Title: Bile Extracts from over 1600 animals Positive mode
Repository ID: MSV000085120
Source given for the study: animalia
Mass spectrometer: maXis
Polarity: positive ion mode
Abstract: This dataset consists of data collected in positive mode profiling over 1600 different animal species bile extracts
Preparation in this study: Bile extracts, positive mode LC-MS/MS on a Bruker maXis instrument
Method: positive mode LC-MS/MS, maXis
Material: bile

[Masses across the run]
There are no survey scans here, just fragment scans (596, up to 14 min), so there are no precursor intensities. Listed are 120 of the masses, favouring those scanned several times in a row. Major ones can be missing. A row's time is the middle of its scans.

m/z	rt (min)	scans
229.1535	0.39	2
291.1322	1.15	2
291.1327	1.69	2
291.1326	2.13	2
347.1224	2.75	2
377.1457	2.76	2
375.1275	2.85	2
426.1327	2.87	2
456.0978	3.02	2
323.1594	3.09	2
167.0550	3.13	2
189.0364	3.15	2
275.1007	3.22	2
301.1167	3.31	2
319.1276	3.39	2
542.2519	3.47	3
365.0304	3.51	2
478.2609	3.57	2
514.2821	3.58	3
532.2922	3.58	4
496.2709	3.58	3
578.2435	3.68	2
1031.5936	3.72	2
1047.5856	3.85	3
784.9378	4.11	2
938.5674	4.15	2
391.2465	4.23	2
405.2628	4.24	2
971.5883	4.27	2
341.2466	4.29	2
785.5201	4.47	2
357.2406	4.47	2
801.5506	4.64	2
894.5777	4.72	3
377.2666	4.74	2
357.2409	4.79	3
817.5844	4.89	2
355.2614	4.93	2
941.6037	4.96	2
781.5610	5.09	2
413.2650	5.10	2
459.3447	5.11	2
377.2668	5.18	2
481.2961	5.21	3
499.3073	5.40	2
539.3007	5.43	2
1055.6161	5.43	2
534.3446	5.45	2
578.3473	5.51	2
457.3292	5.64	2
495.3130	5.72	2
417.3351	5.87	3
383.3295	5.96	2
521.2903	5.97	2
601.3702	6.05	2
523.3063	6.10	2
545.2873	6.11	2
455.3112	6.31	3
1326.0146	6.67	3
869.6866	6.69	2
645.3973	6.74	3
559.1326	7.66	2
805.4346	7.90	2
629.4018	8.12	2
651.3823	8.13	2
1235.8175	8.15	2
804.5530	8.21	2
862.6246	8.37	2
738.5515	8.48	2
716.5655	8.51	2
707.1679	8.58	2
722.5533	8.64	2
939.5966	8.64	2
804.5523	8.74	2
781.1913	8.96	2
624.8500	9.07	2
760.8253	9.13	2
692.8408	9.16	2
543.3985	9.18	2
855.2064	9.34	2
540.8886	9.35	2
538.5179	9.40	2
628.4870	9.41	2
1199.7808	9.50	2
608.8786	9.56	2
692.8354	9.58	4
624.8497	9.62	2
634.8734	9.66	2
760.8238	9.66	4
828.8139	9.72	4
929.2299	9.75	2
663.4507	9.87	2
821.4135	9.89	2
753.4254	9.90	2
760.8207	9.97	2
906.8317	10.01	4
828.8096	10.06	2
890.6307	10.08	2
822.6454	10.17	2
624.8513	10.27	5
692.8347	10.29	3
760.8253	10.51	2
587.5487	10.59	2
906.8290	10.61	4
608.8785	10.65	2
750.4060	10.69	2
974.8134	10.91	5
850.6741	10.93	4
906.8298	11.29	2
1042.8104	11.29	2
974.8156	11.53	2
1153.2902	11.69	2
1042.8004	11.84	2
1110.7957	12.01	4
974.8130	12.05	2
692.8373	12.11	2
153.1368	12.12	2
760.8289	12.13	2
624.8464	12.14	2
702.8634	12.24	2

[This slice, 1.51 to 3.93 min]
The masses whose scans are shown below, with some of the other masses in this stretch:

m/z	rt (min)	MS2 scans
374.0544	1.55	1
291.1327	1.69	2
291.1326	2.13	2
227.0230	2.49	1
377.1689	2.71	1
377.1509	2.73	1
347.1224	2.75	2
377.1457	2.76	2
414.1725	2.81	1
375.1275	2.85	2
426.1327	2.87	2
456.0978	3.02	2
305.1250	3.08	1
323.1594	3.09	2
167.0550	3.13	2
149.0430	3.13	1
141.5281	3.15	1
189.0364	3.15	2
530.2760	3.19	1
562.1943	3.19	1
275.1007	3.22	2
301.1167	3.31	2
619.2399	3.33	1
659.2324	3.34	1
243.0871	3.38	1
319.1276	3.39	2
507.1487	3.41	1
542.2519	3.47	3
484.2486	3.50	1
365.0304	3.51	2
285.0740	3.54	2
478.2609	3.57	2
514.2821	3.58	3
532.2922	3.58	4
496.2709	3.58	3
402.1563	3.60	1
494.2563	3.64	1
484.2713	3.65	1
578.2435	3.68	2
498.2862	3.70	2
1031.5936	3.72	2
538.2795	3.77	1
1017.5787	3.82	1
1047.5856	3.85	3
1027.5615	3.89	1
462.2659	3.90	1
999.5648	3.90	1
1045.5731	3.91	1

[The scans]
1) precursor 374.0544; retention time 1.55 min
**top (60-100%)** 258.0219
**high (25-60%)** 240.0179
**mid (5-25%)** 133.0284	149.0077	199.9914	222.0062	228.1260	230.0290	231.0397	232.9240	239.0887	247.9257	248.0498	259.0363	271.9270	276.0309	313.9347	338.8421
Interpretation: Candidate ion formulas, none certain: C14H16NO9S+, score 0.14.

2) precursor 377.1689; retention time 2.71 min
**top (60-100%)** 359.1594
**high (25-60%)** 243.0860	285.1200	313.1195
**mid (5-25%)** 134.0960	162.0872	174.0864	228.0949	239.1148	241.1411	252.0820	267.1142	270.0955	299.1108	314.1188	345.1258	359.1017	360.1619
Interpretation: Neutral losses: H2O to 359.1594. Candidate ion formulas, none certain: C17H26N2NaO6+, score 0.15.

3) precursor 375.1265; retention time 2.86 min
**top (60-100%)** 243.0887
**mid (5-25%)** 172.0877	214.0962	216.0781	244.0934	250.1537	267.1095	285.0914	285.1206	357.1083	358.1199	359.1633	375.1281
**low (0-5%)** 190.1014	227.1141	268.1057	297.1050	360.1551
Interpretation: Likely formula C17H18N4O6 ([M+H]+, ion C17H19N4O6+). A better scan would help confirm this.
Assigned peaks:
  m/z 214.0962 C12H12N3O+
  m/z 227.1141 C9H15N4O3+
  m/z 243.0887 C12H11N4O2+
  m/z 268.1057 C15H14N3O2+
  m/z 297.1050 C13H17N2O6+ loss of C4H2N2
  m/z 375.1281 precursor
Structure candidates for C17H18N4O6 [M+H]+, most likely first:
  1-(a-ribofuranosyl)-lumichrome, Cc1cc2nc3c(=O)[nH]c(=O)n(C4OC(CO)C(O)C4O)c3nc2cc1C, p=15%
  Cc1cc2nc3c(=O)[nH]c(=O)nc-3n(C3OC(CO)C(O)C3O)c2cc1C, p=4%
  Vitamin B2 aldehyde, Cc1cc2nc3c(=O)[nH]c(=O)nc-3n(CC(O)C(O)C(O)C=O)c2cc1C, p=3%
  Cc1cc2nc3c(=O)n(C4OC(CO)C(O)C4O)c(=O)nc-3[nH]c2cc1C (in silico), p=3%
  Cc1cc2nc3c(=O)[nH]c(=O)nc-3n(CC3OC(O)C(O)C3O)c2cc1C, p=3%
  other, p=72%

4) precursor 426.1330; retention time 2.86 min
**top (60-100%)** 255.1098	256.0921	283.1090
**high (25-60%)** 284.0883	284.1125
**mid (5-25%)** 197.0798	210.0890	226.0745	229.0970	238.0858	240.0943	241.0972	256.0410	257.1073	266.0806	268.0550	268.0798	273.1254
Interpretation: Candidate ion formulas, none certain: C18H24N3O7S+, score 0.11.

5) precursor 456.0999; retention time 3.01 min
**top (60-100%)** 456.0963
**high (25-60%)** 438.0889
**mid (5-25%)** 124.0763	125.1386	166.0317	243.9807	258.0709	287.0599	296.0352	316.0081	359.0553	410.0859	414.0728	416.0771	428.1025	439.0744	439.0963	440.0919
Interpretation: Neutral losses: NH3 to 439.0744, H2O to 438.0889, CO to 428.1025. Candidate ion formulas, none certain: C25H18N3O4S+, score 0.23.

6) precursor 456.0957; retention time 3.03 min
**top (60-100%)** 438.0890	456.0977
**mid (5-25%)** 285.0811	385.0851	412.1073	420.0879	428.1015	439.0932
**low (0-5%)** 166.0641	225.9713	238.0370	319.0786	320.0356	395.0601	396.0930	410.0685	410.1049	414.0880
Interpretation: Neutral losses: CO to 428.1015.

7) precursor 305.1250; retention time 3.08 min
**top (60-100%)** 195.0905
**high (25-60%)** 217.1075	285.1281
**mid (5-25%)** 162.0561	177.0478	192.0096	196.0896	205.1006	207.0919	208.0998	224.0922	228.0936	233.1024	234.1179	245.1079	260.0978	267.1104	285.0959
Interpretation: Ion formula probably C14H17N4O4+. A better scan would help confirm this.
Assigned peaks:
  m/z 195.0905 C13H11N2+
  m/z 217.1075 C11H13N4O+ loss of C3H4O3
  m/z 224.0922 C11H14NO4+ loss of C3H3N3
  m/z 233.1024 C11H13N4O2+ loss of C3H4O2
  m/z 267.1104 C11H15N4O4+ loss of C3H2

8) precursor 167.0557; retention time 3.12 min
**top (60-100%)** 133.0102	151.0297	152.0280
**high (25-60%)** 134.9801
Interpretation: Ion formula probably C5H11O6+. A better scan would help confirm this. Much of the strong signal is not assigned to this ion.

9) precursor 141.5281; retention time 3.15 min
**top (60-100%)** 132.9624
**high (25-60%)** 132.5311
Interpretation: Likely inorganic or metal-containing ion. A better scan would help confirm this.

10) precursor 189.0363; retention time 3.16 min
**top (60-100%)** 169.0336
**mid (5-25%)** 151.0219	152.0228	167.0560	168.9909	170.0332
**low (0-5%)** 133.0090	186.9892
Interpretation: Ion formula probably C5H10NaO6+. Another ion of the same compound would help confirm this. Much of the strong signal is not assigned to this ion.

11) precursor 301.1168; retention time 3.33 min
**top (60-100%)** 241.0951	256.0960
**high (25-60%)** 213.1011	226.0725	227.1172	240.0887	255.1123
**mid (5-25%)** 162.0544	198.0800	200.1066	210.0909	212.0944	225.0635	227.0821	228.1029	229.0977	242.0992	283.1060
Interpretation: Ion formula C16H17N2O4+; adduct and structure open.
Assigned peaks:
  m/z 162.0544 C9H8NO2+
  m/z 200.1066 C13H14NO+
  m/z 210.0909 C14H12NO+ loss of C2H5NO3
  m/z 213.1011 C13H13N2O+ loss of C3H4O3
  m/z 225.0635 C13H9N2O2+ loss of C3H8O2
  m/z 227.0821 C13H11N2O2+ loss of C3H6O2
  m/z 227.1172 C14H15N2O+ loss of C2H2O3
  m/z 228.1029 C14H14NO2+ loss of C2H3NO2
  m/z 229.0977 C13H13N2O2+ loss of C3H4O2
  m/z 241.0951 C14H13N2O2+ loss of C2H4O2
  m/z 255.1123 C15H15N2O2+ loss of CH2O2
  m/z 256.0960 C15H14NO3+ loss of CH3NO
  m/z 283.1060 C16H15N2O3+ loss of H2O

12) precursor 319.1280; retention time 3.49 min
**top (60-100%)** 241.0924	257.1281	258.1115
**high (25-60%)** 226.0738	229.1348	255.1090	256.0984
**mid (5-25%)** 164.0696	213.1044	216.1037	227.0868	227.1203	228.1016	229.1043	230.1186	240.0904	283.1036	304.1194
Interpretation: Ion formula probably C16H19N2O5+. Another ion of the same compound would help confirm this.
Assigned peaks:
  m/z 164.0696 C9H10NO2+
  m/z 228.1016 C14H14NO2+ loss of C2H5NO3
  m/z 229.1348 C14H17N2O+ loss of C2H2O4
  m/z 230.1186 C14H16NO2+ loss of C2H3NO3
  m/z 256.0984 C15H14NO3+ loss of CH5NO2
  m/z 257.1281 C15H17N2O2+ loss of CH2O3
  m/z 258.1115 C15H16NO3+ loss of CH3NO2
  m/z 283.1036 C16H15N2O3+ loss of 2 H2O

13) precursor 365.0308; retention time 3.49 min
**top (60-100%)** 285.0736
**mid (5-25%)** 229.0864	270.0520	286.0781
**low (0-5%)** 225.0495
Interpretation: Likely formula C16H12O8S ([M+H]+, ion C16H13O8S+).
Assigned peaks:
  m/z 229.0864 C14H13O3+
  m/z 285.0736 C16H13O5+ loss of SO3

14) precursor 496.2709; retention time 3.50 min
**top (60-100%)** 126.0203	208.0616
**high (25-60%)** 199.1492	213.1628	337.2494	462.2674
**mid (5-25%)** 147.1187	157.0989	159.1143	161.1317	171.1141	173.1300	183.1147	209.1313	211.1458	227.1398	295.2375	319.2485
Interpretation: Likely CC(CCC(=O)NCCS(=O)(=O)O)C1CCC2C3C(O)CC4CC(O)CCC4(C)C3CC(=O)C12C or a close isomer (C26H43NO7S, [M+H-H2O]+).
Assigned peaks:
  m/z 126.0203 C2H8NO3S+
  m/z 147.1187 C8H19S+
  m/z 157.0989 C12H13+
  m/z 159.1143 C12H15+
  m/z 161.1317 C12H17+
  m/z 171.1141 C13H15+
  m/z 173.1300 C13H17+
  m/z 183.1147 C14H15+
  m/z 209.1313 C16H17+
  m/z 211.1458 C16H19+
  m/z 213.1628 C16H21+
  m/z 227.1398 C16H19O+
  m/z 295.2375 C22H31+
  m/z 319.2485 C17H35O5+
  m/z 337.2494 C24H33O+

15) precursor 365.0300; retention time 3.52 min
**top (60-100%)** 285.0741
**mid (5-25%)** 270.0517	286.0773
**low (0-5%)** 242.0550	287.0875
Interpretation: Likely formula C16H12O8S ([M+H]+, ion C16H13O8S+).
Assigned peaks:
  m/z 285.0741 C16H13O5+ loss of SO3

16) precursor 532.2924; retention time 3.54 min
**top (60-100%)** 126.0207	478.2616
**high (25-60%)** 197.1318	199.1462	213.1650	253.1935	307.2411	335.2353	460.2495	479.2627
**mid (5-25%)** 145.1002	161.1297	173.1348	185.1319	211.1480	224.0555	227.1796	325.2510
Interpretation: Ion formula C26H46NO8S+; adduct and structure open.
Assigned peaks:
  m/z 126.0207 C2H8NO3S+
  m/z 145.1002 C11H13+
  m/z 173.1348 C10H21S+
  m/z 185.1319 C14H17+
  m/z 197.1318 C15H17+
  m/z 199.1462 C15H19+
  m/z 211.1480 C16H19+
  m/z 253.1935 C19H25+
  m/z 460.2495 C26H38NO4S+
  m/z 478.2616 C26H40NO5S+ loss of 3 H2O

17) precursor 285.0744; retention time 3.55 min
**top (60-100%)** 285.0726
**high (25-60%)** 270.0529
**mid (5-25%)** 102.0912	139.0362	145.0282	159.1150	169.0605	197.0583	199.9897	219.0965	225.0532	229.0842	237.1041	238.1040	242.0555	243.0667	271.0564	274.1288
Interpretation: Ion formula C16H13O5+; adduct and structure open.
Assigned peaks:
  m/z 145.0282 C9H5O2+
  m/z 197.0583 C13H9O2+ loss of C3H4O3
  m/z 225.0532 C14H9O3+ loss of C2H4O2
  m/z 229.0842 C14H13O3+ loss of C2O2
  m/z 243.0667 C14H11O4+ loss of C2H2O
  m/z 285.0726 precursor

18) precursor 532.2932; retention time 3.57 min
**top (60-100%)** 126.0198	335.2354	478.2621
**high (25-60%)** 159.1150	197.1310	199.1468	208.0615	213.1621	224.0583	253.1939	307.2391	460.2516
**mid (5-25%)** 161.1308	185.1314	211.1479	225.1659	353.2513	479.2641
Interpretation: Likely formula C26H45NO8S ([M+H]+, ion C26H46NO8S+). Likely class: Steroids and steroid derivatives.
Assigned peaks:
  m/z 159.1150 C12H15+
  m/z 161.1308 C12H17+
  m/z 185.1314 C14H17+
  m/z 197.1310 C15H17+
  m/z 199.1468 C15H19+
  m/z 211.1479 C16H19+
  m/z 213.1621 C16H21+
  m/z 224.0583 C7H14NO5S+
  m/z 225.1659 C14H25S+
  m/z 253.1939 C19H25+
  m/z 307.2391 C23H31+
  m/z 460.2516 C26H38NO4S+
  m/z 478.2621 C26H40NO5S+ loss of 3 H2O
Structure candidates for C26H45NO8S [M+H]+, most likely first:
  CC(CCC(=O)NCCS(=O)(=O)O)C1CCC2(O)C3C(O)CC4CC(O)CC(O)C4(C)C3CCC12C, p=4%
  CC(CCC(=O)NCCS(=O)(=O)O)C1CCC2C3C(O)C(O)C4CC(O)CCC4(C)C3CC(O)C12C (in silico), p=3%
  CC(CCC(=O)NCCS(=O)(=O)O)C1C(O)CC2C3C(O)C(O)C4CC(O)CCC4(C)C3CCC21C (in silico), p=3%
  other, p=90%

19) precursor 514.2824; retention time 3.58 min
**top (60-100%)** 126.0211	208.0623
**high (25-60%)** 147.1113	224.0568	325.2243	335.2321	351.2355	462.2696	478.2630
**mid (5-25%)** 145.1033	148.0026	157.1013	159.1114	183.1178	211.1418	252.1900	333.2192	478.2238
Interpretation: Ion formula C26H44NO7S+; adduct and structure open. Likely class: Steroids and steroid derivatives.
Assigned peaks:
  m/z 126.0211 C2H8NO3S+
  m/z 145.1033 C8H17S+
  m/z 157.1013 C12H13+
  m/z 208.0623 C7H14NO4S+
  m/z 333.2192 C24H29O+
  m/z 335.2321 C24H31O+
  m/z 478.2630 C26H40NO5S+ loss of 2 H2O

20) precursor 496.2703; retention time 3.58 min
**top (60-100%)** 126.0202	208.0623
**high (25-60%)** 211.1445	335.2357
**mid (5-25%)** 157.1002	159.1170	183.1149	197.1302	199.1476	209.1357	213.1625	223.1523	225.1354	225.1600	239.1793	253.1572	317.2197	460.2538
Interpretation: Comes out with scan 18, and the two masses fit one molecule, C26H45NO8S, as [M+H]+ there and [M+H-2H2O]+ here. The ion is then C26H42NO6S+.
Assigned peaks:
  m/z 126.0202 C2H8NO3S+
  m/z 157.1002 C12H13+
  m/z 159.1170 C12H15+
  m/z 183.1149 C14H15+
  m/z 197.1302 C15H17+
  m/z 199.1476 C15H19+
  m/z 208.0623 C7H14NO4S+
  m/z 213.1625 C16H21+
  m/z 460.2538 C26H38NO4S+ loss of 2 H2O

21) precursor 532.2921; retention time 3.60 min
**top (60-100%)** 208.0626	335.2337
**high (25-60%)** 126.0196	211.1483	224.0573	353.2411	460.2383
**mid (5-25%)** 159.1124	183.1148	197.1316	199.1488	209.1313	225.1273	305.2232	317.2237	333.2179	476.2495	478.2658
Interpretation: Likely formula C26H45NO8S ([M+H]+, ion C26H46NO8S+).
Assigned peaks:
  m/z 183.1148 C14H15+
  m/z 197.1316 C15H17+
  m/z 208.0626 C7H14NO4S+
  m/z 209.1313 C16H17+
  m/z 224.0573 C7H14NO5S+
  m/z 305.2232 C23H29+
  m/z 317.2237 C24H29+
  m/z 333.2179 C24H29O+
  m/z 335.2337 C24H31O+
  m/z 460.2383 C22H38NO7S+ loss of C4H8O

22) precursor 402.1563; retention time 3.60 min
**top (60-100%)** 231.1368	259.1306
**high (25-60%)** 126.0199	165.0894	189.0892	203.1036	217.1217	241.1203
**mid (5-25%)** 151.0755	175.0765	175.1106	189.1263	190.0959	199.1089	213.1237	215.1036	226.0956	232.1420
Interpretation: Likely formula C18H27NO7S ([M+H]+, ion C18H28NO7S+).
Assigned peaks:
  m/z 151.0755 C9H11O2+
  m/z 165.0894 C10H13O2+
  m/z 175.1106 C12H15O+
  m/z 189.0892 C12H13O2+
  m/z 189.1263 C13H17O+
  m/z 199.1089 C14H15O+
  m/z 203.1036 C13H15O2+
  m/z 215.1036 C14H15O2+
  m/z 217.1217 C14H17O2+
  m/z 231.1368 C15H19O2+
  m/z 241.1203 C16H17O2+
  m/z 259.1306 C16H19O3+

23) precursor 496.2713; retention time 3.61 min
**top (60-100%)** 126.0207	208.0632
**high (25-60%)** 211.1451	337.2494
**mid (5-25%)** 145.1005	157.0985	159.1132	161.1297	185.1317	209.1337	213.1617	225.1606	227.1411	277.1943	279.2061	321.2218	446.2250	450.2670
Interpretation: Elutes with scan 18, and together they fit one molecule, C26H45NO8S, as [M+H]+ there and [M+H-2H2O]+ here. So this ion is probably C26H42NO6S+.
Assigned peaks:
  m/z 126.0207 C2H8NO3S+
  m/z 145.1005 C11H13+
  m/z 185.1317 C14H17+
  m/z 208.0632 C7H14NO4S+
  m/z 211.1451 C16H19+
  m/z 213.1617 C16H21+
  m/z 225.1606 C17H21+
  m/z 227.1411 C16H19O+
  m/z 277.1943 C18H29S+
  m/z 337.2494 C24H33O+
  m/z 450.2670 C25H40NO4S+ loss of CH2O2
Structure candidates, most likely first:
  CC(CCC(=O)NCCS(=O)(=O)O)C1CCC2C3=CCC4CC(O)CCC4(C)C3=CC(O)C21C as [M+H]+ (in silico), p=10%
  CC(CCC(=O)NCCS(=O)(=O)O)C1CCC2C3C(O)CC4CC(=O)CCC4(C)C3CC(O)C12C as [M+H-H2O]+, p=9%
  other, p=81%

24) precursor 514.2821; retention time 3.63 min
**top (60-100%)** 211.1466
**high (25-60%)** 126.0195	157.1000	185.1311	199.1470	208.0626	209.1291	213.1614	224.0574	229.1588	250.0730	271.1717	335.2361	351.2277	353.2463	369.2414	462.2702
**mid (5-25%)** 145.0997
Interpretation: Likely formula C26H43NO7S ([M+H]+, ion C26H44NO7S+).
Assigned peaks:
  m/z 126.0195 C5H4NO3+
  m/z 145.0997 C11H13+
  m/z 157.1000 C12H13+
  m/z 185.1311 C14H17+
  m/z 199.1470 C15H19+
  m/z 208.0626 C7H14NO4S+
  m/z 211.1466 C16H19+
  m/z 213.1614 C16H21+
  m/z 224.0574 C7H14NO5S+
  m/z 250.0730 C9H16NO5S+
  m/z 271.1717 C15H27O2S+
  m/z 351.2277 C24H31O2+

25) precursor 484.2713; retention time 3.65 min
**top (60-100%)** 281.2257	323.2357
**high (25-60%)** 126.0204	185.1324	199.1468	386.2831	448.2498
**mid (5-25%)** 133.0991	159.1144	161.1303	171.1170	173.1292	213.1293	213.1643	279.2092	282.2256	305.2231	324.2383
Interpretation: Ion formula C25H42NO6S+; adduct and structure open.
Assigned peaks:
  m/z 126.0204 C2H8NO3S+
  m/z 133.0991 C10H13+
  m/z 159.1144 C12H15+
  m/z 161.1303 C12H17+
  m/z 171.1170 C13H15+
  m/z 185.1324 C14H17+
  m/z 199.1468 C15H19+
  m/z 213.1293 C12H21OS+
  m/z 282.2256 C17H32NS+
  m/z 305.2231 C23H29+
  m/z 448.2498 C25H38NO4S+ loss of 2 H2O

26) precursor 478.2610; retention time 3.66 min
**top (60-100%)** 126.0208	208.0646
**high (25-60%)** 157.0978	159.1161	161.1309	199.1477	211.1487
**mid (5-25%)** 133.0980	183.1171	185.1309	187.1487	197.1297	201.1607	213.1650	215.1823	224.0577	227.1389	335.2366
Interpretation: Appears at about the same time as scan 24, and together they fit one molecule, C26H43NO7S, as [M+H]+ there and [M+H-2H2O]+ here. That would make the ion C26H40NO5S+.
Assigned peaks:
  m/z 126.0208 C2H8NO3S+
  m/z 159.1161 C12H15+
  m/z 161.1309 C12H17+
  m/z 183.1171 C14H15+
  m/z 185.1309 C14H17+
  m/z 197.1297 C15H17+
  m/z 199.1477 C15H19+
  m/z 201.1607 C15H21+
  m/z 208.0646 C7H14NO4S+
  m/z 215.1823 C13H27S+
  m/z 224.0577 C7H14NO5S+

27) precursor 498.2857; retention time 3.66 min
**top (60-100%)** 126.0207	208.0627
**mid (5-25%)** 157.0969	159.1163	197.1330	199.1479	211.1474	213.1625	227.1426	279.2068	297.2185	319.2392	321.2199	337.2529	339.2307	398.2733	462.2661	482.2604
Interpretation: Ion formula C26H44NO6S+; adduct and structure open.
Assigned peaks:
  m/z 126.0207 C2H8NO3S+
  m/z 159.1163 C12H15+
  m/z 199.1479 C15H19+
  m/z 208.0627 C7H14NO4S+
  m/z 211.1474 C16H19+
  m/z 213.1625 C16H21+
  m/z 227.1426 C16H19O+
  m/z 297.2185 C21H29O+
  m/z 319.2392 C24H31+
  m/z 398.2733 C22H40NO3S+
  m/z 462.2661 C26H40NO4S+ loss of 2 H2O
  m/z 482.2604 C25H40NO6S+ loss of CH4

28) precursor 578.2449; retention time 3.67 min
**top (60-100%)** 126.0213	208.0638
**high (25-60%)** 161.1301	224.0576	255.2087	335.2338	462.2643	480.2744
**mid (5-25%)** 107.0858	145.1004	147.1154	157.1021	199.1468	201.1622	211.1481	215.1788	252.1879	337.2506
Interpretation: Ion formula probably C26H44NO9S2+.
Assigned peaks:
  m/z 107.0858 C8H11+
  m/z 126.0213 C2H8NO3S+
  m/z 145.1004 C11H13+
  m/z 147.1154 C11H15+
  m/z 161.1301 C12H17+
  m/z 199.1468 C15H19+
  m/z 201.1622 C15H21+
  m/z 208.0638 C7H14NO4S+
  m/z 215.1788 C16H23+
  m/z 255.2087 C19H27+
  m/z 335.2338 C24H31O+
  m/z 480.2744 C26H42NO5S+ loss of H2O4S
Structure candidates, most likely first:
  3-Sulfocholyltaurine, CC(CCC(=O)NCCS(=O)(=O)O)C1CCC2C3C(O)CC4CC(OS(=O)(=O)O)CCC4(C)C3CC(O)C12C as [M+H-H2O]+, p=7%
  CC(CCC(=O)NCCS(=O)(=O)O)C1CCC2C3C(O)C=C4CC(OS(=O)(=O)O)CCC4(C)C3CCC12C as [M+H]+, p=4%
  other, p=89%

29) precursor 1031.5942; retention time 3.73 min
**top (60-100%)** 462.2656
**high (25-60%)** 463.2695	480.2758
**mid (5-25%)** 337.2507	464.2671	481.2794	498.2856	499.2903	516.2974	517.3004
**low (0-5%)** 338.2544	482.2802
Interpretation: Ion formula C52H91N2O14S2+; adduct and structure open.

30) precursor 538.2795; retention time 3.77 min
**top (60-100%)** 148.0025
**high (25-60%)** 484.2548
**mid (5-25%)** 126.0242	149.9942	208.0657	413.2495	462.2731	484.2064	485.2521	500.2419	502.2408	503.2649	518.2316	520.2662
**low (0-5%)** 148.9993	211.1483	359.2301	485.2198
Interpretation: Tentatively Taurocholic acid, CC(CCC(=O)NCCS(=O)(=O)O)C1CCC2C3C(O)CC4CC(O)CCC4(C)C3CC(O)C12C or a related isomer (C26H45NO7S, [M+Na]+).
Assigned peaks:
  m/z 520.2662 C26H43NNaO6S+ loss of H2O

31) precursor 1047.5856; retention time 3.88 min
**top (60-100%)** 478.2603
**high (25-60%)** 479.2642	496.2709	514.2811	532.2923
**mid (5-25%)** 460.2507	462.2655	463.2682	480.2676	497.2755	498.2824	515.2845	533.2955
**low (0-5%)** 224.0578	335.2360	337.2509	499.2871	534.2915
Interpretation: Ion formula probably C56H91N2O12S2+. Another ion of the same compound would help confirm this.

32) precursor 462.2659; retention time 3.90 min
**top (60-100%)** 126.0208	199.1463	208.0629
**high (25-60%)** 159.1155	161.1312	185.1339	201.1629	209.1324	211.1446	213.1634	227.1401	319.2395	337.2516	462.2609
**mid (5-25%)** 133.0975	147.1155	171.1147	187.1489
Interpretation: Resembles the [M+H-2H2O]+ spectrum of Taurodeoxycholic acid (CC(CCC(=O)NCCS(=O)(=O)O)C1CCC2C3CCC4CC(O)CCC4(C)C3CC(O)C12C, m/z 464.2829); the precursor differs by -H2. That gives C26H40NO4S+. The formula is firmer than the structure.
Assigned peaks:
  m/z 126.0208 C2H8NO3S+
  m/z 147.1155 C11H15+
  m/z 159.1155 C12H15+
  m/z 161.1312 C12H17+
  m/z 171.1147 C13H15+
  m/z 185.1339 C11H21S+
  m/z 199.1463 C15H19+
  m/z 201.1629 C15H21+
  m/z 208.0629 C7H14NO4S+
  m/z 209.1324 C16H17+
  m/z 213.1634 C16H21+
  m/z 227.1401 C16H19O+
  m/z 319.2395 C24H31+
  m/z 462.2609 precursor

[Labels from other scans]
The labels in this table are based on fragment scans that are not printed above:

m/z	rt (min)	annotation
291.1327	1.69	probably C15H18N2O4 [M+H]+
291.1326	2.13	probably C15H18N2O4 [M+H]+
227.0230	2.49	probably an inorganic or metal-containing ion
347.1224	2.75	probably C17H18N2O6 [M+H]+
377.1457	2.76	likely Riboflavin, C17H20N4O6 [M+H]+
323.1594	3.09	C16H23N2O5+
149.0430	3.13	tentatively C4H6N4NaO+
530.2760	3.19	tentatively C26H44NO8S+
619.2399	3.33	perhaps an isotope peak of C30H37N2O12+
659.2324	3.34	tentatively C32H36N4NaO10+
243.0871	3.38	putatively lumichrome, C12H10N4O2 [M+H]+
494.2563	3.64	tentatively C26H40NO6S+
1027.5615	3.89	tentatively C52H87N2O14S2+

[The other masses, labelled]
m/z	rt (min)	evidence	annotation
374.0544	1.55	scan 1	no label
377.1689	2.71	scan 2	no label
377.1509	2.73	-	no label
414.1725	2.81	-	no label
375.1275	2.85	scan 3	probably C17H18N4O6 [M+H]+
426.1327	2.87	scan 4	no label
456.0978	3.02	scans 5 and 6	no label
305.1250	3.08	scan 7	tentatively C14H17N4O4+
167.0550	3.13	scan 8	tentatively C5H11O6+ (the spectrum may be mixed)
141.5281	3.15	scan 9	probably an inorganic or metal-containing ion
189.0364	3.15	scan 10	tentatively C5H10NaO6+ (the spectrum may be mixed)
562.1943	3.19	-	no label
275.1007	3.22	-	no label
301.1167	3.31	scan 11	C16H17N2O4+
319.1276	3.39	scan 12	tentatively C16H19N2O5+
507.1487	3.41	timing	probably [2M+Na]+ of the molecule that gives 243.0871 (putatively lumichrome)
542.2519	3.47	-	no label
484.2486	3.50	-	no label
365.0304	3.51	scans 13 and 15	probably C16H12O8S [M+H]+
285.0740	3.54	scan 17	C16H13O5+
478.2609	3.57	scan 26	tentatively C26H40NO5S+
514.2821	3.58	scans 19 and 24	probably C26H43NO7S [M+H]+
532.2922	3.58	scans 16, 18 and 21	probably C26H45NO8S [M+H]+
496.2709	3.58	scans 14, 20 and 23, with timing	likely CC(CCC(=O)NCCS(=O)(=O)O)C1CCC2C3C(O)CC4CC(O)CCC4(C)C3CC(=O)C12C or an isomer, C26H43NO7S [M+H-H2O]+, though it may just be [M+H-2H2O]+ of the molecule that gives 532.2922 (C26H45NO8S)
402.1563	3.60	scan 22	probably C18H27NO7S [M+H]+
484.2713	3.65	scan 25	C25H42NO6S+
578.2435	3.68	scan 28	tentatively C26H44NO9S2+
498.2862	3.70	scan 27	C26H44NO6S+
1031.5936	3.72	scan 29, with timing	probably [2M+H]+ of the molecule that gives 538.2795 (tentatively Taurocholic acid or an isomer)
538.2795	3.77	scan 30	tentatively Taurocholic acid or an isomer, C26H45NO7S [M+Na]+
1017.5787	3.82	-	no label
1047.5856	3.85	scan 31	tentatively C56H91N2O12S2+
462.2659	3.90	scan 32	C26H40NO4S+
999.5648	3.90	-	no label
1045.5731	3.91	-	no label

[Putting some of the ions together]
- At 3.38 min, 2 masses probably come from one molecule, putatively lumichrome (C12H10N4O2): 243.0871 [M+H]+ and 507.1487 [2M+Na]+.
- At 3.77 min, 2 masses probably come from one molecule, tentatively Taurocholic acid or an isomer (C26H45NO7S): 538.2795 [M+Na]+ and 1031.5936 [2M+H]+.